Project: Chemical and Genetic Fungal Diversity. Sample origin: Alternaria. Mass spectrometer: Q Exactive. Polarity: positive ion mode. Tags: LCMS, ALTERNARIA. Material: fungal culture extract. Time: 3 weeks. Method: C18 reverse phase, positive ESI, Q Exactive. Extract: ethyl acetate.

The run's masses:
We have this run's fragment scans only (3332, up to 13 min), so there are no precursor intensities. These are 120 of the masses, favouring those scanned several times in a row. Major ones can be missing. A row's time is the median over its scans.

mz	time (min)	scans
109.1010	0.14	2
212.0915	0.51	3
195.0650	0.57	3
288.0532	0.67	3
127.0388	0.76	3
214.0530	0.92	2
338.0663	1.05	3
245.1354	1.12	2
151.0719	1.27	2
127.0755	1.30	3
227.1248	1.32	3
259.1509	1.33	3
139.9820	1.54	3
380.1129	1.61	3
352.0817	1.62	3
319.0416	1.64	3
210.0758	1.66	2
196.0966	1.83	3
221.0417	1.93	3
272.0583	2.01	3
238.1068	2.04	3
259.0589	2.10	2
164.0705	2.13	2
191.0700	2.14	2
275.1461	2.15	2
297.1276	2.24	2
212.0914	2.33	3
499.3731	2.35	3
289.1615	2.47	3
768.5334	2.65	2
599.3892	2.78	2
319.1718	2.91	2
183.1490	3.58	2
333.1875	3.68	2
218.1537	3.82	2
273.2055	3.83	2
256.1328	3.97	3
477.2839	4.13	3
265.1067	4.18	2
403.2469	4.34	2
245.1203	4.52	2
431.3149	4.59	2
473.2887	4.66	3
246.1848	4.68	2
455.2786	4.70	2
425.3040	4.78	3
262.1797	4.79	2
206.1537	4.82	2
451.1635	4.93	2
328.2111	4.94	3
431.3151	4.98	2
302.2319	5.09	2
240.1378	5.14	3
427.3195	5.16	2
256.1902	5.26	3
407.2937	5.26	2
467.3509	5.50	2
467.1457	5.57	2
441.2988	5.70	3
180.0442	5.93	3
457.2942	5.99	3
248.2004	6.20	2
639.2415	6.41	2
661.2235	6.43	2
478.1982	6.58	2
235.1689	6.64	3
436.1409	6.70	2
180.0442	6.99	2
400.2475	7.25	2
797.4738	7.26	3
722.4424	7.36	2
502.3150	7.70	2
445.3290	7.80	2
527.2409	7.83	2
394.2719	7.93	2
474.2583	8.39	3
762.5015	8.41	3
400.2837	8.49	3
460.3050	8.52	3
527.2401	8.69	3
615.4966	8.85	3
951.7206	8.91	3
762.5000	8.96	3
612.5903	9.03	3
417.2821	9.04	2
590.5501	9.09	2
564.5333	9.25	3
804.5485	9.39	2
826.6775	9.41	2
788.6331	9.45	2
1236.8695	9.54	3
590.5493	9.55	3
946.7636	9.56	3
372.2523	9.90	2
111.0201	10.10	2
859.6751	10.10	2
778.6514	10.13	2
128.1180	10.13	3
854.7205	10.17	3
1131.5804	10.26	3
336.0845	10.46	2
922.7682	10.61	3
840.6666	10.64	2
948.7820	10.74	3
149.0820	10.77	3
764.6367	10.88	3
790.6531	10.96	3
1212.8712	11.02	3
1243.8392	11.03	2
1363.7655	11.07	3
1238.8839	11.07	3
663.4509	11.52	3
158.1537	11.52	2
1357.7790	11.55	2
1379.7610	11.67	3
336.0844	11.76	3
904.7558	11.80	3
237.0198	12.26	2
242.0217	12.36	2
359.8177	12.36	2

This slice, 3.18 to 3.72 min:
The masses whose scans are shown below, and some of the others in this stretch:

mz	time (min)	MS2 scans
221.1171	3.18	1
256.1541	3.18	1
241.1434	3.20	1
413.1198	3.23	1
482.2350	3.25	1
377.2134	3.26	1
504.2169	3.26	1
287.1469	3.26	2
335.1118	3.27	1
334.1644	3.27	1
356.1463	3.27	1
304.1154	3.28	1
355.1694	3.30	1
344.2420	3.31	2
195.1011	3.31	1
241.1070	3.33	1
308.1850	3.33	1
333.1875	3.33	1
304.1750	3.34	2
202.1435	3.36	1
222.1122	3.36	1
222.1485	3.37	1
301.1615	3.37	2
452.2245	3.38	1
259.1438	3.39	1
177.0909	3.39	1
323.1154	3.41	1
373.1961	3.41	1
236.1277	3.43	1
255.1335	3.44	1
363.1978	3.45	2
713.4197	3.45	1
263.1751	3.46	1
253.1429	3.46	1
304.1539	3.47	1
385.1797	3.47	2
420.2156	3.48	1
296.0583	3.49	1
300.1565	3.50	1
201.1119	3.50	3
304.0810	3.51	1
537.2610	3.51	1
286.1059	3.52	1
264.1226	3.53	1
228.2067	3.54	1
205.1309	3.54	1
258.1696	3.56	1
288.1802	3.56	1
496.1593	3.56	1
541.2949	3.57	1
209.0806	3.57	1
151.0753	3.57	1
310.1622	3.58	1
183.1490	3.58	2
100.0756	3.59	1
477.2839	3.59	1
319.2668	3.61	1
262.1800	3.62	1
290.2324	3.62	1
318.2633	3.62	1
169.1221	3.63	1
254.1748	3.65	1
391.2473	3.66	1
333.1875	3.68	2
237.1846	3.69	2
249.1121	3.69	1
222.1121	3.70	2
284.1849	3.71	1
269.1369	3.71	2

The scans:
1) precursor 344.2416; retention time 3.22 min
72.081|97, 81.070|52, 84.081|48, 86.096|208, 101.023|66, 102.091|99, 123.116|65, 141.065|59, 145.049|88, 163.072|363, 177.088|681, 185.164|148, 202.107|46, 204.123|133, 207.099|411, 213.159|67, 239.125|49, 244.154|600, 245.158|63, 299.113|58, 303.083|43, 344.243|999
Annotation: Composition C18H34NO5+; not identified further. This scan alone may not settle the call.

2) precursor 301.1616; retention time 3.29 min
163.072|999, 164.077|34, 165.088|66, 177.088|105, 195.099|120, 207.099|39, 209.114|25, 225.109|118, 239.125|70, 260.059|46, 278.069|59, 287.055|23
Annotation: C11H21N6O4+; most likely C11H20N6O4 as [M+H]+. No structure assigned.
Peak assignments: m/z 163.072 C6H7N6+; m/z 165.088 C6H9N6+; m/z 195.099 C7H11N6O+; m/z 225.109 C8H13N6O2+ loss of C3H8O2; m/z 239.125 C9H15N6O2+ loss of C2H6O2
Candidates, with the chance of each: 18% COCNc1nc(N(CO)COC)nc(N(CO)COC)n1 as [M+H-H2O]+; 7% COCNc1nc(NC(C)=O)nc(N(COC)COC)n1 as [M+H]+; 6% COCN(CO)c1nc(NCO)nc(N(COC)COC)n1 as [M+H-H2O]+; 4% COCNc1nc(N(C)COC)nc(N(C=O)COC)n1 as [M+H]+; 65% other

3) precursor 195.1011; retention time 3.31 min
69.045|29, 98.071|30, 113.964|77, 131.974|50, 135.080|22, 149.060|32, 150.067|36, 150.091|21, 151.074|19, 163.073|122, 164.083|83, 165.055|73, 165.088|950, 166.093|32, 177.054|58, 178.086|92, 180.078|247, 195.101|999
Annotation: Ion formula probably C11H15O3+.

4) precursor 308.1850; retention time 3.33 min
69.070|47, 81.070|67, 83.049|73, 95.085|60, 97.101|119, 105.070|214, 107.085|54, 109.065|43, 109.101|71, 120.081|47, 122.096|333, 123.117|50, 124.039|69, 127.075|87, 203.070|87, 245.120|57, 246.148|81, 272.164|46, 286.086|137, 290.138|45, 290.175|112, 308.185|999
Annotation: C17H26NO4+; most likely C17H25NO4 as [M+H]+. No structure assigned.
Peak assignments: m/z 69.070 C5H9+; m/z 81.070 C6H9+; m/z 83.049 C5H7O+; m/z 95.085 C7H11+; m/z 97.101 C7H13+; m/z 105.070 C8H9+; m/z 107.085 C8H11+; m/z 109.065 C7H9O+; m/z 109.101 C8H13+; m/z 120.081 C8H10N+; m/z 122.096 C8H12N+; m/z 123.117 C9H15+; m/z 124.039 C6H6NO2+; m/z 127.075 C7H11O2+; m/z 246.148 C15H20NO2+ loss of C2H6O2; m/z 272.164 C17H22NO2+ loss of 2 H2O; m/z 290.175 C17H24NO3+ loss of H2O; m/z 308.185 C17H26NO4+ precursor

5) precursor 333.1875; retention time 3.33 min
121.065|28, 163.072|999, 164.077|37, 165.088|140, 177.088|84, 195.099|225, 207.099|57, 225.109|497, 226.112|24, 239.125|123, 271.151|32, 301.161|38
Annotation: C12H25N6O5+; most likely C12H24N6O5 as [M+H]+. No structure assigned.
Peak assignments: m/z 163.072 C6H7N6+; m/z 165.088 C6H9N6+; m/z 177.088 C7H9N6+; m/z 239.125 C9H15N6O2+
Candidates for C12H24N6O5 [M+H]+, with the chance of each: 47% COCN(COC)c1nc(NCO)nc(N(COC)COC)n1; 30% COCNc1nc(N(CO)COC)nc(N(COC)COC)n1; 23% other

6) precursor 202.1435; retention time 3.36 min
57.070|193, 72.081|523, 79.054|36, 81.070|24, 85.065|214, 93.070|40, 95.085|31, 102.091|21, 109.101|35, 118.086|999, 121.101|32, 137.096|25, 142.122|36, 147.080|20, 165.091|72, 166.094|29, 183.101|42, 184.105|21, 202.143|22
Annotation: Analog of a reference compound (CCCCCCCCC(=O)NC(CCC)C(=O)O); mass difference -56.0626, -C4H8. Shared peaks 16, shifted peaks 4. That gives C10H19NO3 ([M+H]+). The formula is firmer than the structure.
Peak assignments: m/z 57.070 C4H9+; m/z 72.081 C4H10N+; m/z 81.070 C6H9+; m/z 85.065 C5H9O+; m/z 93.070 C7H9+; m/z 95.085 C7H11+; m/z 109.101 C8H13+ loss of C2H7NO3; m/z 118.086 C5H12NO2+ loss of C5H8O; m/z 121.101 C9H13+; m/z 202.143 C10H20NO3+ precursor

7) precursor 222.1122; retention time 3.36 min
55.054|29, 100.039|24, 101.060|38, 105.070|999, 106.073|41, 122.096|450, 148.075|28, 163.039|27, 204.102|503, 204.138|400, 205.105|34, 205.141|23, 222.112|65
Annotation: C12H16NO3+; most likely C12H15NO3 as [M+H]+. No structure assigned.
Peak assignments: m/z 105.070 C8H9+; m/z 122.096 C8H12N+; m/z 204.102 C12H14NO2+ loss of H2O; m/z 222.112 C12H16NO3+ precursor

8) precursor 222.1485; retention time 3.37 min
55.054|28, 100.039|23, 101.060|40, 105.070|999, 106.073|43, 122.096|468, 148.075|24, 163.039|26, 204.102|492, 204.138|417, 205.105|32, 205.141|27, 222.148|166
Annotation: Composition C13H20NO2+; not identified further.
Peak assignments: m/z 101.060 C5H9O2+; m/z 105.070 C8H9+; m/z 122.096 C8H12N+; m/z 204.138 C13H18NO+ loss of H2O; m/z 222.148 C13H20NO2+ precursor

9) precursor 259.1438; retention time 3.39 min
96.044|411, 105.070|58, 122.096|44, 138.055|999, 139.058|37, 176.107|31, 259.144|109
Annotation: C15H19N2O2+; most likely C15H18N2O2 as [M+H]+. No structure assigned.
Peak assignments: m/z 96.044 C5H6NO+; m/z 105.070 C8H9+; m/z 122.096 C8H12N+; m/z 138.055 C7H8NO2+; m/z 259.144 C15H19N2O2+ precursor

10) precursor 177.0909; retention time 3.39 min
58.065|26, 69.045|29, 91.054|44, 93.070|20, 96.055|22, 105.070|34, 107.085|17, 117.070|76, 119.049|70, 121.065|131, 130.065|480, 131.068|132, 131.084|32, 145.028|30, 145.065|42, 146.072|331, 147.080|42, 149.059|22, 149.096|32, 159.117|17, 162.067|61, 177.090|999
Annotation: Composition C11H13O2+; not identified further.
Peak assignments: m/z 91.054 C7H7+ loss of C4H6O2; m/z 93.070 C7H9+ loss of C4H4O2; m/z 105.070 C8H9+ loss of C3H4O2; m/z 117.070 C9H9+ loss of C2H4O2; m/z 119.049 C8H7O+ loss of C3H6O; m/z 121.065 C8H9O+ loss of C3H4O; m/z 131.084 C10H11+ loss of CH2O2; m/z 145.065 C10H9O+ loss of CH4O; m/z 146.072 C10H10O+•; m/z 147.080 C10H11O+ loss of CH2O; m/z 149.059 C9H9O2+ loss of C2H4; m/z 149.096 C10H13O+ loss of CO; m/z 162.067 C10H10O2+•; m/z 177.090 C11H13O2+ precursor
Candidates, with the chance of each: 8% Allyl phenylacetate, C=CCOC(=O)Cc1ccccc1 as [M+H]+; 7% Methoxyeugenol, C=CCc1cc(OC)c(O)c(OC)c1 as [M+H-H2O]+; 5% Cinnamyl acetate, CC(=O)OCC=Cc1ccccc1 as [M+H]+; 80% other

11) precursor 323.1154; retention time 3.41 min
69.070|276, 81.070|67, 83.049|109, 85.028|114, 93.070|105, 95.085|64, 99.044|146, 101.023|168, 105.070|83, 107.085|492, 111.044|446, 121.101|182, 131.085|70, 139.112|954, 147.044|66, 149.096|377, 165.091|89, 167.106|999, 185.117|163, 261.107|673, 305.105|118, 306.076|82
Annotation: Precursor loses H2O to 305.105. Fragments with one fitting formula: 149.096 C10H13O+, 139.112 C9H15O+, 131.085 C10H11+, 121.101 C9H13+, 111.044 C6H7O2+, 107.085 C8H11+, 105.070 C8H9+, 101.023 C4H5O3+, 99.044 C5H7O2+, 95.085 C7H11+, 93.070 C7H9+, 85.028 C4H5O2+, 83.049 C5H7O+, 81.070 C6H9+, 69.070 C5H9+.

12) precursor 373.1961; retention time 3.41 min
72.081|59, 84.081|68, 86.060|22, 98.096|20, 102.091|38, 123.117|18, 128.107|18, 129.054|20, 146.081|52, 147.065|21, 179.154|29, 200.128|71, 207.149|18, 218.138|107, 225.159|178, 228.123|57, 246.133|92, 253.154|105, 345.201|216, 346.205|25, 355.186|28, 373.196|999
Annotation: C17H29N2O7+; most likely C17H28N2O7 as [M+H]+. No structure assigned.
Peak assignments: m/z 72.081 C4H10N+; m/z 84.081 C5H10N+; m/z 86.060 C4H8NO+; m/z 98.096 C6H12N+; m/z 102.091 C5H12NO+; m/z 123.117 C9H15+; m/z 128.107 C7H14NO+; m/z 129.054 C6H9O3+; m/z 146.081 C6H12NO3+; m/z 147.065 C6H11O4+; m/z 179.154 C11H19N2+; m/z 200.128 C10H18NO3+; m/z 207.149 C12H19N2O+; m/z 218.138 C10H20NO4+; m/z 225.159 C12H21N2O2+; m/z 228.123 C11H18NO4+; m/z 246.133 C11H20NO5+; m/z 253.154 C13H21N2O3+; m/z 345.201 C16H29N2O6+ loss of CO; m/z 355.186 C17H27N2O6+ loss of H2O; m/z 373.196 C17H29N2O7+ precursor

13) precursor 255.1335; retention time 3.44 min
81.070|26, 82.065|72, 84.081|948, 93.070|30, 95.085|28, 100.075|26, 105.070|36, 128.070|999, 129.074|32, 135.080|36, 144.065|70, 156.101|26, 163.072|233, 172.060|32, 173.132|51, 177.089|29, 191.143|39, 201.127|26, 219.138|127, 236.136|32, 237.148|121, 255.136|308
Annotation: Ion formula probably C12H19N2O4+.
Peak assignments: m/z 82.065 C5H8N+; m/z 84.081 C5H10N+; m/z 128.070 C6H10NO2+; m/z 144.065 C6H10NO3+; m/z 255.136 C12H19N2O4+ precursor

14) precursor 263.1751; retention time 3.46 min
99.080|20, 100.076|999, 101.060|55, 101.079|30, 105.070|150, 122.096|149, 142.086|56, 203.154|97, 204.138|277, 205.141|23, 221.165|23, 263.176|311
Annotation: Composition C15H23N2O2+; not identified further. Class: Benzene and substituted derivatives.
Peak assignments: m/z 100.076 C5H10NO+; m/z 101.060 C5H9O2+; m/z 105.070 C8H9+; m/z 122.096 C8H12N+; m/z 142.086 C7H12NO2+; m/z 203.154 C13H19N2+ loss of C2H4O2; m/z 204.138 C13H18NO+ loss of C2H5NO; m/z 263.176 C15H23N2O2+ precursor

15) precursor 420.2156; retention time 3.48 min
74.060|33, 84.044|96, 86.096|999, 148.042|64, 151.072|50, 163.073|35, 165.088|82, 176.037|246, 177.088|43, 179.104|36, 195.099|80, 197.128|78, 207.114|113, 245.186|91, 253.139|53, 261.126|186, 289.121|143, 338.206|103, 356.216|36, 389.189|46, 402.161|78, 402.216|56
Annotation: C18H34N3O6S+; most likely C18H33N3O6S as [M+H]+. No structure assigned.
Peak assignments: m/z 84.044 C4H6NO+; m/z 86.096 C5H12N+; m/z 148.042 C5H10NO2S+; m/z 176.037 C6H10NO3S+; m/z 197.128 C10H17N2O2+; m/z 245.186 C12H25N2O3+; m/z 253.139 C9H21N2O6+; m/z 261.126 C11H21N2O3S+; m/z 289.121 C12H21N2O4S+; m/z 338.206 C17H28N3O4+
Candidates for C18H33N3O6S [M+H]+, with the chance of each: 13% CC(C)CC(NC(=O)C(CC(C)C)NC(=O)C(CCS(C)=O)NC=O)C(=O)O (in silico); 4% CCC(C)C(NC(=O)C(CCS(C)=O)NC(=O)C(CC(C)C)NC=O)C(=O)O (in silico); 83% other

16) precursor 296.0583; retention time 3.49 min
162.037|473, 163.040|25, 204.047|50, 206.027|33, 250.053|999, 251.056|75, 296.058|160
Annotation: C13H14NO5S+; most likely C13H13NO5S as [M+H]+. No structure assigned. Class: Indoles and derivatives.
Peak assignments: m/z 162.037 C9H8NS+; m/z 204.047 C11H10NOS+ loss of C2H4O4; m/z 250.053 C12H12NO3S+ loss of CH2O2; m/z 296.058 C13H14NO5S+ precursor
Candidates for C13H13NO5S [M+H]+, with the chance of each: 15% O=C(O)Cc1c(SCC(O)C(=O)O)[nH]c2ccccc12 (in silico); 85% other

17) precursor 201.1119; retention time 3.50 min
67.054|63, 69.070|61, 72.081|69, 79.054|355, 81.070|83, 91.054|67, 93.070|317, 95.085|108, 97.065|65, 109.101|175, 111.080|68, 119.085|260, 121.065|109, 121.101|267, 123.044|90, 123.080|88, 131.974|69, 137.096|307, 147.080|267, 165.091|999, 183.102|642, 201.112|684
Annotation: Composition C10H17O4+; not identified further.
Peak assignments: m/z 67.054 C5H7+; m/z 69.070 C5H9+; m/z 79.054 C6H7+; m/z 81.070 C6H9+; m/z 91.054 C7H7+; m/z 93.070 C7H9+; m/z 95.085 C7H11+; m/z 97.065 C6H9O+; m/z 109.101 C8H13+ loss of C2H4O4; m/z 111.080 C7H11O+ loss of C3H6O3; m/z 119.085 C9H11+; m/z 121.065 C8H9O+; m/z 121.101 C9H13+ loss of CH4O4; m/z 123.044 C7H7O2+; m/z 123.080 C8H11O+ loss of C2H6O3; m/z 137.096 C9H13O+ loss of CH2O2 + H2O; m/z 147.080 C10H11O+ loss of 3 H2O; m/z 165.091 C10H13O2+ loss of 2 H2O; m/z 183.102 C10H15O3+ loss of H2O; m/z 201.112 C10H17O4+ precursor

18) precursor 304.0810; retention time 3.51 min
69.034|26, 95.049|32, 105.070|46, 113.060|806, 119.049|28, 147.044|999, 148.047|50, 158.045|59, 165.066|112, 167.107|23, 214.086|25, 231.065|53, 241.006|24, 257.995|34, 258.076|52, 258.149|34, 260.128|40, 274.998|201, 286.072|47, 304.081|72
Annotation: Composition C15H14NO6+; not identified further.
Peak assignments: m/z 105.070 C8H9+; m/z 113.060 C6H9O2+; m/z 147.044 C9H7O2+; m/z 158.045 C6H8NO4+; m/z 231.065 C13H11O4+ loss of C2H3NO2; m/z 258.076 C14H12NO4+ loss of CH2O2; m/z 304.081 C15H14NO6+ precursor

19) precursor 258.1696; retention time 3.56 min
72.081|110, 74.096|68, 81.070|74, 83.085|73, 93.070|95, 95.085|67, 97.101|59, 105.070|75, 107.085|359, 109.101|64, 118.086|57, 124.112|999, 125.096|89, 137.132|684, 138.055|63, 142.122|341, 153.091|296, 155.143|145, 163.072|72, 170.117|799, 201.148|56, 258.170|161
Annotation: Composition C13H24NO4+; not identified further.
Peak assignments: m/z 72.081 C4H10N+; m/z 74.096 C4H12N+; m/z 81.070 C6H9+; m/z 83.085 C6H11+; m/z 93.070 C7H9+; m/z 95.085 C7H11+; m/z 97.101 C7H13+; m/z 105.070 C8H9+; m/z 107.085 C8H11+; m/z 109.101 C8H13+; m/z 118.086 C5H12NO2+; m/z 124.112 C8H14N+; m/z 125.096 C8H13O+; m/z 137.132 C10H17+; m/z 138.055 C7H8NO2+; m/z 142.122 C8H16NO+; m/z 153.091 C9H13O2+; m/z 155.143 C10H19O+; m/z 170.117 C9H16NO2+ loss of C4H8O2; m/z 201.148 C11H21O3+ loss of C2H3NO; m/z 258.170 C13H24NO4+ precursor

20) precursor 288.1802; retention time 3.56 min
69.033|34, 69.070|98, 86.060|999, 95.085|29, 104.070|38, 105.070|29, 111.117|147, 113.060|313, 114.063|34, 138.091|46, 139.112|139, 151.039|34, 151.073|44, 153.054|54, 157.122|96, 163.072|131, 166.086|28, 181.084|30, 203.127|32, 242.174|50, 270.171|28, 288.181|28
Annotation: C14H26NO5+; most likely C14H25NO5 as [M+H]+. No structure assigned. Class: Carboxylic acids and derivatives.
Peak assignments: m/z 69.070 C5H9+; m/z 86.060 C4H8NO+; m/z 111.117 C8H15+; m/z 113.060 C6H9O2+; m/z 138.091 C8H12NO+; m/z 139.112 C9H15O+; m/z 153.054 C8H9O3+; m/z 157.122 C9H17O2+; m/z 242.174 C13H24NO3+ loss of CH2O2; m/z 288.181 C14H26NO5+ precursor

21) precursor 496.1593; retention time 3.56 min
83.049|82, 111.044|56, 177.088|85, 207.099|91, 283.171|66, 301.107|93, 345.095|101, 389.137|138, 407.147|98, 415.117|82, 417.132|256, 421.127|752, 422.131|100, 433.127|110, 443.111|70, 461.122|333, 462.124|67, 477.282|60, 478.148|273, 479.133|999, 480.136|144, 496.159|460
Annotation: Composition C26H26NO9+; not identified further.
Peak assignments: m/z 83.049 C5H7O+; m/z 111.044 C6H7O2+; m/z 301.107 C17H17O5+; m/z 345.095 C18H17O7+; m/z 389.137 C24H21O5+; m/z 407.147 C24H23O6+ loss of C2H3NO3; m/z 415.117 C25H19O6+; m/z 417.132 C25H21O6+ loss of CH5NO3; m/z 421.127 C24H21O7+ loss of C2H5NO2; m/z 433.127 C25H21O7+ loss of CH5NO2; m/z 443.111 C26H19O7+ loss of 2 H2O + NH3; m/z 461.122 C26H21O8+ loss of H2O + NH3; m/z 478.148 C26H24NO8+ loss of H2O; m/z 479.133 C26H23O9+ loss of NH3; m/z 496.159 C26H26NO9+ precursor

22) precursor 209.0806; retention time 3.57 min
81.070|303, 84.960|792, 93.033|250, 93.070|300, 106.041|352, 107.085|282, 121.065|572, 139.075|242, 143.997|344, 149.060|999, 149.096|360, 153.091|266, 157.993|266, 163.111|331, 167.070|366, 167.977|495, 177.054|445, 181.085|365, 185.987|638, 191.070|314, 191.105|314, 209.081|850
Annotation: Composition C11H13O4+; not identified further.
Peak assignments: m/z 81.070 C6H9+; m/z 93.033 C6H5O+; m/z 93.070 C7H9+; m/z 106.041 C7H6O+•; m/z 107.085 C8H11+; m/z 121.065 C8H9O+ loss of C3H4O3; m/z 139.075 C8H11O2+ loss of C3H2O2; m/z 149.060 C9H9O2+ loss of C2H4O2; m/z 153.091 C9H13O2+ loss of C2O2; m/z 167.070 C9H11O3+ loss of C2H2O; m/z 177.054 C10H9O3+ loss of CH4O; m/z 181.085 C10H13O3+ loss of CO; m/z 191.070 C11H11O3+ loss of H2O; m/z 209.081 C11H13O4+ precursor

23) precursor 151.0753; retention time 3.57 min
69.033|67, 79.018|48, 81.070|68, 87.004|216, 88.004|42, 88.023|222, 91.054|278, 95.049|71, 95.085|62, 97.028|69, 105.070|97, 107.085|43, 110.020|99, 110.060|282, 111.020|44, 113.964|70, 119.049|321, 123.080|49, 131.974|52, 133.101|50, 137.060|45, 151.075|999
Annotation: Composition C9H11O2+; not identified further.
Peak assignments: m/z 69.033 C4H5O+ loss of C5H6O; m/z 79.018 C5H3O+ loss of C4H8O; m/z 81.070 C6H9+ loss of C3H2O2; m/z 91.054 C7H7+ loss of C2H4O2; m/z 95.049 C6H7O+ loss of C3H4O; m/z 95.085 C7H11+ loss of C2O2; m/z 97.028 C5H5O2+ loss of C4H6; m/z 105.070 C8H9+ loss of CH2O2; m/z 107.085 C8H11+ loss of CO2; m/z 119.049 C8H7O+ loss of CH4O; m/z 123.080 C8H11O+ loss of CO; m/z 137.060 C8H9O2+ loss of CH2; m/z 151.075 C9H11O2+ precursor
Candidates, with the chance of each: 8% 2-Methoxy-4-vinylphenol, C=Cc1ccc(O)c(OC)c1 as [M+H]+; 5% 4-(1-hydroxyethyl)-2-methoxyphenol, COc1cc(C(C)O)ccc1O as [M+H-H2O]+; 87% other

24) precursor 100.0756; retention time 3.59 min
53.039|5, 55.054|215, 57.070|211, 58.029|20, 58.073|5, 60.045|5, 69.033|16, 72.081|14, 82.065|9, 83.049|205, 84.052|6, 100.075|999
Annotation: Composition C5H10NO+; not identified further.
Peak assignments: m/z 55.054 C4H7+ loss of CH3NO; m/z 57.070 C4H9+ loss of HNCO; m/z 58.029 C2H4NO+ loss of C3H6; m/z 69.033 C4H5O+ loss of CH5N; m/z 72.081 C4H10N+ loss of CO; m/z 82.065 C5H8N+ loss of H2O; m/z 83.049 C5H7O+ loss of NH3; m/z 100.075 C5H10NO+ precursor

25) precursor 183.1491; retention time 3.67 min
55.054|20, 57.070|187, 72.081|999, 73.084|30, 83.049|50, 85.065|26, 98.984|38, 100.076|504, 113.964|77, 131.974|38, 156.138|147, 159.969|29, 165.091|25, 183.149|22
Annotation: Composition C10H19N2O+; not identified further.
Peak assignments: m/z 57.070 C4H9+; m/z 72.081 C4H10N+; m/z 83.049 C5H7O+; m/z 100.076 C5H10NO+ loss of C5H9N; m/z 156.138 C9H18NO+ loss of HCN; m/z 183.149 C10H19N2O+ precursor

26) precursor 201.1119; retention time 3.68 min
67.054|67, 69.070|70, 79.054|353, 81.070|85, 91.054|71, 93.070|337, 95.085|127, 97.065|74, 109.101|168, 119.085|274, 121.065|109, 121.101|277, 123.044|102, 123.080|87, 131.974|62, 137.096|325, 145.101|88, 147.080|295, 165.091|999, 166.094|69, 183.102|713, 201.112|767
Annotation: Composition C10H17O4+; not identified further.
Peak assignments: m/z 67.054 C5H7+; m/z 69.070 C5H9+; m/z 79.054 C6H7+; m/z 81.070 C6H9+; m/z 91.054 C7H7+; m/z 93.070 C7H9+; m/z 95.085 C7H11+; m/z 97.065 C6H9O+; m/z 109.101 C8H13+ loss of C2H4O4; m/z 119.085 C9H11+; m/z 121.065 C8H9O+; m/z 121.101 C9H13+ loss of CH4O4; m/z 123.044 C7H7O2+; m/z 123.080 C8H11O+ loss of C2H6O3; m/z 137.096 C9H13O+ loss of CH2O2 + H2O; m/z 147.080 C10H11O+ loss of 3 H2O; m/z 165.091 C10H13O2+ loss of 2 H2O; m/z 183.102 C10H15O3+ loss of H2O; m/z 201.112 C10H17O4+ precursor

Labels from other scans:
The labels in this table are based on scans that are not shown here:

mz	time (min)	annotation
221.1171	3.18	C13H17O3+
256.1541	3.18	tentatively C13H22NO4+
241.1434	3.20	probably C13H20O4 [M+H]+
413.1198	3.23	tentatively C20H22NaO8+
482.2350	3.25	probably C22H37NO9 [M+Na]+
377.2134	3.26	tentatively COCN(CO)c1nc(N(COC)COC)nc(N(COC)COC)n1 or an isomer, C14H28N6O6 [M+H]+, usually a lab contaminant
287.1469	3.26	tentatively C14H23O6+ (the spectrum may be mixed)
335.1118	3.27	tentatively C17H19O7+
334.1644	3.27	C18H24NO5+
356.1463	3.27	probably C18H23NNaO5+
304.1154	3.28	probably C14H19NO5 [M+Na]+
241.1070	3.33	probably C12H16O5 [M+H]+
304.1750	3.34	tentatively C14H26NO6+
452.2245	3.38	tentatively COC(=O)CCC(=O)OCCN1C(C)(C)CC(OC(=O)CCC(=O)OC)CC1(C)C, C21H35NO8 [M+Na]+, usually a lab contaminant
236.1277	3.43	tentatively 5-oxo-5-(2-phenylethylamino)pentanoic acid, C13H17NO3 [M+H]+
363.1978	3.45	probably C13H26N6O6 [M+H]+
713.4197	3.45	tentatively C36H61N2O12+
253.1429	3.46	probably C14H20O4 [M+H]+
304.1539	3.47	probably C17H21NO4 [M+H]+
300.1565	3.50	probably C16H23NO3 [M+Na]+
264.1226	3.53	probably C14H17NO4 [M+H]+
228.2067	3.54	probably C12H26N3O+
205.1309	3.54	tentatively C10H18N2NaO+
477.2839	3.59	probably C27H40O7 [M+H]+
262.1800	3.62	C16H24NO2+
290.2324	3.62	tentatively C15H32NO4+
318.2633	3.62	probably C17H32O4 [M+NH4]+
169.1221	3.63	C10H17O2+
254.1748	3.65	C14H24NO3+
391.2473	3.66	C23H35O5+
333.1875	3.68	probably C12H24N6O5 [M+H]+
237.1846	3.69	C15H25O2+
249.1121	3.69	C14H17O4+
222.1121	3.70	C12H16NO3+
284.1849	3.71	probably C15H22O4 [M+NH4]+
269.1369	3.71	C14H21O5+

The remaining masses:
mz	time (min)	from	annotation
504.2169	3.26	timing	probably [M+2Na-H]+ of the molecule that gives 482.2350 (C22H37NO9)
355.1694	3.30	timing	probably [M+Na]+ of the molecule that gives 333.1875 (C12H24N6O5)
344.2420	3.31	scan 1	probably C18H34NO5+
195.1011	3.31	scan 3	tentatively C11H15O3+
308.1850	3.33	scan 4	probably C17H25NO4 [M+H]+
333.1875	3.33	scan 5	probably C12H24N6O5 [M+H]+
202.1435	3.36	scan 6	probably C10H19NO3 [M+H]+
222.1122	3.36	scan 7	probably C12H15NO3 [M+H]+
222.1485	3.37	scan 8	C13H20NO2+
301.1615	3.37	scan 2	probably C11H20N6O4 [M+H]+
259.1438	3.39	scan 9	probably C15H18N2O2 [M+H]+
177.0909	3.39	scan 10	C11H13O2+
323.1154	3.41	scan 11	unassigned
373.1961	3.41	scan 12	probably C17H28N2O7 [M+H]+
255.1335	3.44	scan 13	tentatively C12H19N2O4+
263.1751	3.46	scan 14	C15H23N2O2+
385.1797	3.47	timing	probably [M+Na]+ of the molecule that gives 363.1978 (C13H26N6O6)
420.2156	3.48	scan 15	probably C18H33N3O6S [M+H]+
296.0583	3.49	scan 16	probably C13H13NO5S [M+H]+
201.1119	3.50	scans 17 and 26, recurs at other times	C10H17O4+ (perhaps background, or a peak's tail)
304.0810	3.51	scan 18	C15H14NO6+
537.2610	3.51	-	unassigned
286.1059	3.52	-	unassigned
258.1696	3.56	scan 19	C13H24NO4+
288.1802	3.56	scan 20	probably C14H25NO5 [M+H]+
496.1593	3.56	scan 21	C26H26NO9+
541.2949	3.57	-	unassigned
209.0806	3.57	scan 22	C11H13O4+
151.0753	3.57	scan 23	C9H11O2+
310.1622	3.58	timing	probably [M+Na]+ of the molecule that gives 288.1802 (C14H25NO5)
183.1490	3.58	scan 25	C10H19N2O+
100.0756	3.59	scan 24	C5H10NO+
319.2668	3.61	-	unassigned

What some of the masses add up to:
- At 3.25 min, 2 masses probably come from one molecule, C22H37NO9: 482.2350 [M+Na]+ and 504.2169 [M+2Na-H]+.
- At 3.33 min, 2 masses probably come from one molecule, C12H24N6O5: 333.1875 [M+H]+ and 355.1694 [M+Na]+.
- At 3.45 min, 2 masses probably come from one molecule, C13H26N6O6: 363.1978 [M+H]+ and 385.1797 [M+Na]+.
- At 3.56 min, 2 masses probably come from one molecule, C14H25NO5: 288.1802 [M+H]+ and 310.1622 [M+Na]+.